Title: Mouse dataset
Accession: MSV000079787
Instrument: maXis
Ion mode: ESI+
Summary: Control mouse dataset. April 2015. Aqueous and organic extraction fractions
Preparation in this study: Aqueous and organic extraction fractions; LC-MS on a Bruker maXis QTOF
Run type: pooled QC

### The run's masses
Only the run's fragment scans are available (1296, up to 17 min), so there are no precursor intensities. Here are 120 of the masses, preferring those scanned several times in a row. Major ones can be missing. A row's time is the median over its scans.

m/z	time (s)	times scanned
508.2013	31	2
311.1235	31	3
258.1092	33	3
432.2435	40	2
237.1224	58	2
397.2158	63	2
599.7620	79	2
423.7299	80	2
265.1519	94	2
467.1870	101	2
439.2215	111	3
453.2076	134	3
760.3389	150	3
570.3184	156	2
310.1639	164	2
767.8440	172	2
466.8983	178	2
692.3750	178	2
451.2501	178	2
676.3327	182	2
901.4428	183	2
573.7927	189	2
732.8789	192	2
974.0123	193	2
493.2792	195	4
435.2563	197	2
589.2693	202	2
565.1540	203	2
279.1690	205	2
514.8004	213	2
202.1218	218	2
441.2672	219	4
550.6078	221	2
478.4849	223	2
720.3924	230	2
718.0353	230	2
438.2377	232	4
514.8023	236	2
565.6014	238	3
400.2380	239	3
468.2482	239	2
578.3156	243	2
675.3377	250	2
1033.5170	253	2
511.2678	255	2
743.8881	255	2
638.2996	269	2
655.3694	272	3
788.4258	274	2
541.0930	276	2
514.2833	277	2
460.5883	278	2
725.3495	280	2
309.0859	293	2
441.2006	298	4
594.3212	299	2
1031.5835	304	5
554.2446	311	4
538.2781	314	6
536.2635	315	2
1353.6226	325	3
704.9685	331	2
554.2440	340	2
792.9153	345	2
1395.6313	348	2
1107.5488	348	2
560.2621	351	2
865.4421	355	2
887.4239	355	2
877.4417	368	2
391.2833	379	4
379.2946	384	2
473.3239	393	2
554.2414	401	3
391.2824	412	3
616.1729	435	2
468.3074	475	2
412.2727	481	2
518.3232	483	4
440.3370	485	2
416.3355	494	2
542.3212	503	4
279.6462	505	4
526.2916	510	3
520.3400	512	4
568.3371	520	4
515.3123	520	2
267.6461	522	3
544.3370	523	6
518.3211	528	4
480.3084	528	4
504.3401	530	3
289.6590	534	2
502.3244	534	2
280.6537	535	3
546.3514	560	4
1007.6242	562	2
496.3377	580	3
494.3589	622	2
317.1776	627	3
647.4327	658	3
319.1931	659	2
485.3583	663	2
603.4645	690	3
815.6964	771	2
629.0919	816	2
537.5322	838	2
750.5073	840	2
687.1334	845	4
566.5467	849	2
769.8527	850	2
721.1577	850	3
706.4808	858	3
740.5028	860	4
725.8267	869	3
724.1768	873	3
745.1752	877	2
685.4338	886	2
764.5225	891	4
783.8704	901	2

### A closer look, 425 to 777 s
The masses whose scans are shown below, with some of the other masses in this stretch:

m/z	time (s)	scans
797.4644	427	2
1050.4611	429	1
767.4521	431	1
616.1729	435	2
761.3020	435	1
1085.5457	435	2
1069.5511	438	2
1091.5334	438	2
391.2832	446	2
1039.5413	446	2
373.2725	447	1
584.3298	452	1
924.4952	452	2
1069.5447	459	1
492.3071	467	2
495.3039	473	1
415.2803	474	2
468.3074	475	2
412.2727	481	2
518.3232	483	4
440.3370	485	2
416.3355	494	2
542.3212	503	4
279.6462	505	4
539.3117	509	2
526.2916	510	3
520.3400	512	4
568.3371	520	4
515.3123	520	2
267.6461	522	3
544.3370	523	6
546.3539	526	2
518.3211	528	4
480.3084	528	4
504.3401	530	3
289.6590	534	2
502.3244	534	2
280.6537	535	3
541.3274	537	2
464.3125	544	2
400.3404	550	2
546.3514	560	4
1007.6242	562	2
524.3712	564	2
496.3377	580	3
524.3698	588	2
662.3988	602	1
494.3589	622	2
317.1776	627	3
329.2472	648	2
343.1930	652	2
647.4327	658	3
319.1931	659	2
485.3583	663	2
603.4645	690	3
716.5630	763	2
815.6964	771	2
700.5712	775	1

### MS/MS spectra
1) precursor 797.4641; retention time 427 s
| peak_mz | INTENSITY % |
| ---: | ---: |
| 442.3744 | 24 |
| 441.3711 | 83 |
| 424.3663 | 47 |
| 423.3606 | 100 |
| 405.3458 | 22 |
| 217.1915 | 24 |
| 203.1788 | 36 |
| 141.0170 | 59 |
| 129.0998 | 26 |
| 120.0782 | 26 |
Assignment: Ion C42H69O14+, likely [M+H]+ of C42H68O14; structure open.
Ranked candidates for C42H68O14 [M+H]+:
Soyasaponin III, CC1(C)CC(O)C2(C)CCC3(C)C(=CCC4C5(C)CCC(OC6OC(C(=O)O)C(O)C(O)C6OC6OC(CO)C(O)C(O)C6O)C(C)(CO)C5CCC43C)C2C1 45%
CC1(C)CC2C3=CCC4C5(C)CCC(OC6OC(C(=O)O)C(O)C(O)C6OC6OC(CO)C(O)C(O)C6O)C(C)(CO)C5CCC4(C)C3(C)CCC2(C)CC1O 11%
CC1(C)CCC2(CO)C(O)CC3(C)C(=CCC4C5(C)CCC(OC6OC(C(=O)O)C(O)C(O)C6OC6OC(CO)C(O)C(O)C6O)C(C)(C)C5CCC43C)C2C1 3%
other 41%

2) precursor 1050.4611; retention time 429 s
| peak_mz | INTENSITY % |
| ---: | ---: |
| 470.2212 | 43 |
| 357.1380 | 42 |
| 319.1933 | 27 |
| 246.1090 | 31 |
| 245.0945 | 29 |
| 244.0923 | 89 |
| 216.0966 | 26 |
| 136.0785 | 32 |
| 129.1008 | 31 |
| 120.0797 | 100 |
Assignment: Fragments with one fitting formula: 120.0797 C8H10N+. Possible markers: 120.0797 (phenylalanine immonium).

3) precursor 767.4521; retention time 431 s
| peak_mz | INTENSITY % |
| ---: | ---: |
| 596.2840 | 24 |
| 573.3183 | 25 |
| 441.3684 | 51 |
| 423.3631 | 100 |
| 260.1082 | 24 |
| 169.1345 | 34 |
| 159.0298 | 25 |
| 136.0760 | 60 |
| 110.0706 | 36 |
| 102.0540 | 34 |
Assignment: Composition C41H67O13+; not identified further. This scan alone may not settle the call.

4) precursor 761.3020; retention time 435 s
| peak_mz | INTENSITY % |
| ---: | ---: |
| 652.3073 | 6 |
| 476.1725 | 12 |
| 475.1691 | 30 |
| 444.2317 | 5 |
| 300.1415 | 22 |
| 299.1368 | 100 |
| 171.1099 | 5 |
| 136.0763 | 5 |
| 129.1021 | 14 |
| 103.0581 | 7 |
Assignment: Ion formula probably C39H45N4O12+.

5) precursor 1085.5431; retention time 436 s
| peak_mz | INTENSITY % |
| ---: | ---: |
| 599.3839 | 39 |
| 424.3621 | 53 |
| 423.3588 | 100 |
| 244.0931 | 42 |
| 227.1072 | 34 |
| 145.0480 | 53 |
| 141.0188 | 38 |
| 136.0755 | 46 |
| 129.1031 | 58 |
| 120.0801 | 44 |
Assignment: Fragments with one fitting formula: 141.0188 C6H5O4+, 120.0801 C8H10N+. Possible markers: 120.0801 (phenylalanine immonium).

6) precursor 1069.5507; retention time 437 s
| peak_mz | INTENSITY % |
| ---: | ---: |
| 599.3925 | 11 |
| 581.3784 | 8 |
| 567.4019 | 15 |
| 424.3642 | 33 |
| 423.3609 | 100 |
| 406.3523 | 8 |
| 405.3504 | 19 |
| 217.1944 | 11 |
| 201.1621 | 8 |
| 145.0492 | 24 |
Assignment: Likely Soyasaponin bg, CC1=C(O)C(=O)CC(OC2CC(C)(C)CC3C4=CCC5C6(C)CCC(OC7OC(C(=O)O)C(O)C(O)C7OC7OC(CO)C(O)C(O)C7OC7OC(C)C(O)C(O)C7O)C(C)(CO)C6CCC5(C)C4(C)CCC23C)O1 or a close isomer (C54H84O21, [M+H]+).

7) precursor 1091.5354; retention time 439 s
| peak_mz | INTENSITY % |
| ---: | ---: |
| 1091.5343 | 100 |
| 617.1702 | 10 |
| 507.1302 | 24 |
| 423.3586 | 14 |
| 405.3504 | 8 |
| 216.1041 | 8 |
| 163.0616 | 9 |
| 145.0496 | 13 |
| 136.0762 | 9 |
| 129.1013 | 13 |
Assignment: Comes out with scan 6, and together they fit one molecule, C54H84O21, as [M+H]+ there and [M+Na]+ here. Without that clue: Fragments with one fitting formula: 136.0762 C8H10NO+. Possible markers: 136.0762 (tyrosine immonium).

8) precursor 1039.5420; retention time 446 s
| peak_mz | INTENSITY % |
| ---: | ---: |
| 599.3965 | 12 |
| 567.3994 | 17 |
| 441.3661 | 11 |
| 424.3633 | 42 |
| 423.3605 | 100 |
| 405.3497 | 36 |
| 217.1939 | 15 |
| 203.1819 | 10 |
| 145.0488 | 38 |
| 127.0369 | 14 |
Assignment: Likely 3-Rha(1-2)Ara(1-2)GluA-22-DDMP Soyasaponenol B (NMR), CC1=C(O)C(=O)CC(OC2CC(C)(C)CC3C4=CCC5C6(C)CCC(OC7OC(C(=O)O)C(O)C(O)C7OC7OCC(O)C(O)C7OC7OC(C)C(O)C(O)C7O)C(C)(CO)C6CCC5(C)C4(C)CCC23C)O1 or a close isomer (C53H82O20, [M+H]+). Class: Organooxygen compounds.

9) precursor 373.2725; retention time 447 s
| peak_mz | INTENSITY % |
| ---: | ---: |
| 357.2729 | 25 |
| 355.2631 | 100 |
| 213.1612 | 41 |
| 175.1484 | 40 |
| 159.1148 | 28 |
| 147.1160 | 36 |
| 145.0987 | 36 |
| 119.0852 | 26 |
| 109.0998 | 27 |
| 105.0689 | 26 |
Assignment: Composition C24H37O3+; not identified further. Much of the strong signal is not assigned to this ion.

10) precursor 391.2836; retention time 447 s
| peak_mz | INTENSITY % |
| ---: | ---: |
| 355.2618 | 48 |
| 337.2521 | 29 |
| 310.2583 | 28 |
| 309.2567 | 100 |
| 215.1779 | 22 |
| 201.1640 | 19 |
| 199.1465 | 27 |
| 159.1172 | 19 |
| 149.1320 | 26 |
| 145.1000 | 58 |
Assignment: [M+H]+ of 12-Ketolithocholic acid (C24H38O4); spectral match. CC(CCC(=O)O)C1CCC2C3CCC4CC(O)CCC4(C)C3CC(=O)C12C. (Lipids and lipid-like molecules / Steroids and steroid derivatives)

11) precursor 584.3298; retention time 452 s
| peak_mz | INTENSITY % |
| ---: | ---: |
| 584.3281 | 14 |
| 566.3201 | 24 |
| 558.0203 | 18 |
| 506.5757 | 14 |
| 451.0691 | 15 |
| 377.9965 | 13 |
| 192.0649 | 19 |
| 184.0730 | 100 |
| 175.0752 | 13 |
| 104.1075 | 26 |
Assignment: Ion formula probably C30H51NO8P+. This scan alone may not settle the call.

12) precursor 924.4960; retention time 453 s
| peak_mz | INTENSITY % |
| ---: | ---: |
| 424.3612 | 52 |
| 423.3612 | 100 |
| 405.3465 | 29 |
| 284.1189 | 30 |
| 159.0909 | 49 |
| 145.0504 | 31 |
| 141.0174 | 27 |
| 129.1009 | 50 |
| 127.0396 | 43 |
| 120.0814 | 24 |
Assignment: Fragments with one fitting formula: 159.0909 C10H11N2+, 120.0814 C8H10N+. Possible markers: 159.0909 (tryptophan immonium), 120.0814 (phenylalanine immonium).

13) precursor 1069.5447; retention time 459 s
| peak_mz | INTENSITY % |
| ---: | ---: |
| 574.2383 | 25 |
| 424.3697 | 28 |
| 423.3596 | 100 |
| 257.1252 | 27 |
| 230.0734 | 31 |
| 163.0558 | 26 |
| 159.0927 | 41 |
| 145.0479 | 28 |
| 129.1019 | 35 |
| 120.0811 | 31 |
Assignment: Fragments with one fitting formula: 120.0811 C8H10N+. Possible markers: 120.0811 (phenylalanine immonium).

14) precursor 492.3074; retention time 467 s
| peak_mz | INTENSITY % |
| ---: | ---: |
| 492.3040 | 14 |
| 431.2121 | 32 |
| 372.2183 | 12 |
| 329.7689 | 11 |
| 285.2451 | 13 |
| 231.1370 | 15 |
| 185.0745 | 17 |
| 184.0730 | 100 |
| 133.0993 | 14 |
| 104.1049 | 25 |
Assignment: Tentatively the lipid LPC 16:2 (C24H46NO7P, [M+H]+).

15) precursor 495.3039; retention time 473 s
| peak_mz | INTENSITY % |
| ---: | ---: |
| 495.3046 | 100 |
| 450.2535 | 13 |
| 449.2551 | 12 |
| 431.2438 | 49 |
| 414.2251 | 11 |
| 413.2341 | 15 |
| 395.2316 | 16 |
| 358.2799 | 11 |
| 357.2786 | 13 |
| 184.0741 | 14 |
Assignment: Ion formula probably C29H44NaO5+. This ion alone may not settle the call.

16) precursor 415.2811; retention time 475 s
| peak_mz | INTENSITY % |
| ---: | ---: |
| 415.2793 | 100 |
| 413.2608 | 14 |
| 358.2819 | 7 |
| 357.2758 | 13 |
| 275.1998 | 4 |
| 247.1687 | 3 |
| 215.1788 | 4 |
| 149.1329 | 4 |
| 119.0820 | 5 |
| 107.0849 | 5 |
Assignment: Composition C24H40NaO4+; not identified further. Class: Steroids and steroid derivatives.

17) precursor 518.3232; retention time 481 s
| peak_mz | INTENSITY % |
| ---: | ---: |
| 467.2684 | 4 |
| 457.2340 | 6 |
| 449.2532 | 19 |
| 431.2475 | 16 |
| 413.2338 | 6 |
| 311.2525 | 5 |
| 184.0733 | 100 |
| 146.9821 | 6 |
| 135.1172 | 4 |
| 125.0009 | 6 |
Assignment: Likely the lipid LPC 18:3 (C26H48NO7P, [M+H]+).

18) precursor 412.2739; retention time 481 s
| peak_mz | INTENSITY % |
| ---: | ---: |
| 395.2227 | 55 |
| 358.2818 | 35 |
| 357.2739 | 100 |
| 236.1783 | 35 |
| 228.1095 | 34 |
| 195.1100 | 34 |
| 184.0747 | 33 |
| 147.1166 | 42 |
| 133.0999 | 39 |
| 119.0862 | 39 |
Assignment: Fragments with one fitting formula: 147.1166 C11H15+, 119.0862 C9H11+.

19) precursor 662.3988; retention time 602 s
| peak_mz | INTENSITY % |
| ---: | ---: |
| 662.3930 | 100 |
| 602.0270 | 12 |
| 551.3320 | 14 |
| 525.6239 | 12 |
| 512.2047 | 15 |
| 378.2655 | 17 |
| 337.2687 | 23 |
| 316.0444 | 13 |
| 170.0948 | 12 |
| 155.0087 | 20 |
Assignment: Likely Enniatin B, CC(C)C1OC(=O)C(C(C)C)N(C)C(=O)C(C(C)C)OC(=O)C(C(C)C)N(C)C(=O)C(C(C)C)OC(=O)C(C(C)C)N(C)C1=O or a close isomer (C33H57N3O9, [M+Na]+). This scan alone may not settle the call.
Ranked candidates for C33H57N3O9 [M+Na]+:
Enniatin B, CC(C)C1OC(=O)C(C(C)C)N(C)C(=O)C(C(C)C)OC(=O)C(C(C)C)N(C)C(=O)C(C(C)C)OC(=O)C(C(C)C)N(C)C1=O 40%
other 60%

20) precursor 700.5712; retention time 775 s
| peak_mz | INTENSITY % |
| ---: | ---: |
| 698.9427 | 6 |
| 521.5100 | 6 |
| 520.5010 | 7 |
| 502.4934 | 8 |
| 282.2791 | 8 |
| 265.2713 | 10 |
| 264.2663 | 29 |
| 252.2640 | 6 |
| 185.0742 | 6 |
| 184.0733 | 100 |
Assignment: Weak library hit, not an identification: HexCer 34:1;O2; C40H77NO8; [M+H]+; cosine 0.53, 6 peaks.

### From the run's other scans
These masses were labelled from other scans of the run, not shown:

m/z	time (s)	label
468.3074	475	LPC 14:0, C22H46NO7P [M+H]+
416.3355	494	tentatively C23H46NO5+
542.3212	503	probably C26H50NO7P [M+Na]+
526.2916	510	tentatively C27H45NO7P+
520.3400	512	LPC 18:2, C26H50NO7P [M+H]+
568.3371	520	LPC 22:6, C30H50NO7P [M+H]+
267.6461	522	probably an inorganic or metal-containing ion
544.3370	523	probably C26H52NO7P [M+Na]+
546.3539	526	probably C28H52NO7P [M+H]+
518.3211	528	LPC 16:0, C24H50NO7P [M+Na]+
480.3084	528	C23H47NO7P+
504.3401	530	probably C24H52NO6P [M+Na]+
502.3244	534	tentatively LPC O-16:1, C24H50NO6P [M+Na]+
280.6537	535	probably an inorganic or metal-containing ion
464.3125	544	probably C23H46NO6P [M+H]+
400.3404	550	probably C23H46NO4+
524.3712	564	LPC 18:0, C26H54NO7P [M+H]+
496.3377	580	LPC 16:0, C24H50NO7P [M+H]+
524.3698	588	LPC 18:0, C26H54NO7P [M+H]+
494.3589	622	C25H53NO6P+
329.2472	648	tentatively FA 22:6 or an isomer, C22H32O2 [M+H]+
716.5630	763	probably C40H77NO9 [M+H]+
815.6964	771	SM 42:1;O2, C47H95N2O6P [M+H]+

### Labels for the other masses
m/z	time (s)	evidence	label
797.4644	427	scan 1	probably C42H68O14 [M+H]+
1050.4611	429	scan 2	unknown
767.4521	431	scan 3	probably C41H67O13+
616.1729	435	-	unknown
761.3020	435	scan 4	tentatively C39H45N4O12+
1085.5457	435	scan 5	unknown
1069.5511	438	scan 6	likely Soyasaponin bg or an isomer, C54H84O21 [M+H]+
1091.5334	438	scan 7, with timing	probably [M+Na]+ of the molecule that gives 1069.5511 (likely Soyasaponin bg or an isomer)
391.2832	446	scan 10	putatively 12-Ketolithocholic acid, C24H38O4 [M+H]+
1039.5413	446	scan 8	likely 3-Rha(1-2)Ara(1-2)GluA-22-DDMP Soyasaponenol B (NMR) or an isomer, C53H82O20 [M+H]+
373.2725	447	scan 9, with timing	probably [M+H-H2O]+ of the molecule that gives 391.2832 (putatively 12-Ketolithocholic acid)
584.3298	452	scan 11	tentatively C30H51NO8P+
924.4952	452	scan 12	unknown
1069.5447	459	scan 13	unknown
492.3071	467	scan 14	tentatively LPC 16:2, C24H46NO7P [M+H]+
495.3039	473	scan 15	tentatively C29H44NaO5+
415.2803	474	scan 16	C24H40NaO4+
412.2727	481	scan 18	unknown
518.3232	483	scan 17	likely LPC 18:3, C26H48NO7P [M+H]+
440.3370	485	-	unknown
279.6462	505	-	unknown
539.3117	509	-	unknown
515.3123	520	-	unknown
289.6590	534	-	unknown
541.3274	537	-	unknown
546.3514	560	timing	probably [M+Na]+ of the molecule that gives 524.3712 (LPC 18:0)
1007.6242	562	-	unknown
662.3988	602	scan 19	likely Enniatin B or an isomer, C33H57N3O9 [M+Na]+
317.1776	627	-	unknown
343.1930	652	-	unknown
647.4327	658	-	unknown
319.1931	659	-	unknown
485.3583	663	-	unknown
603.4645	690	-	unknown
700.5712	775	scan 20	unknown

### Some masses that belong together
- At 438 s, 2 masses probably come from one molecule, likely Soyasaponin bg or an isomer (C54H84O21): 1069.5511 [M+H]+ and 1091.5334 [M+Na]+.
- At 446 s, 2 masses probably come from one molecule, putatively 12-Ketolithocholic acid (C24H38O4): 391.2832 [M+H]+ and 373.2725 [M+H-H2O]+.
- At 564 s, 2 masses probably come from one molecule, LPC 18:0 (C26H54NO7P): 524.3712 [M+H]+ and 546.3514 [M+Na]+.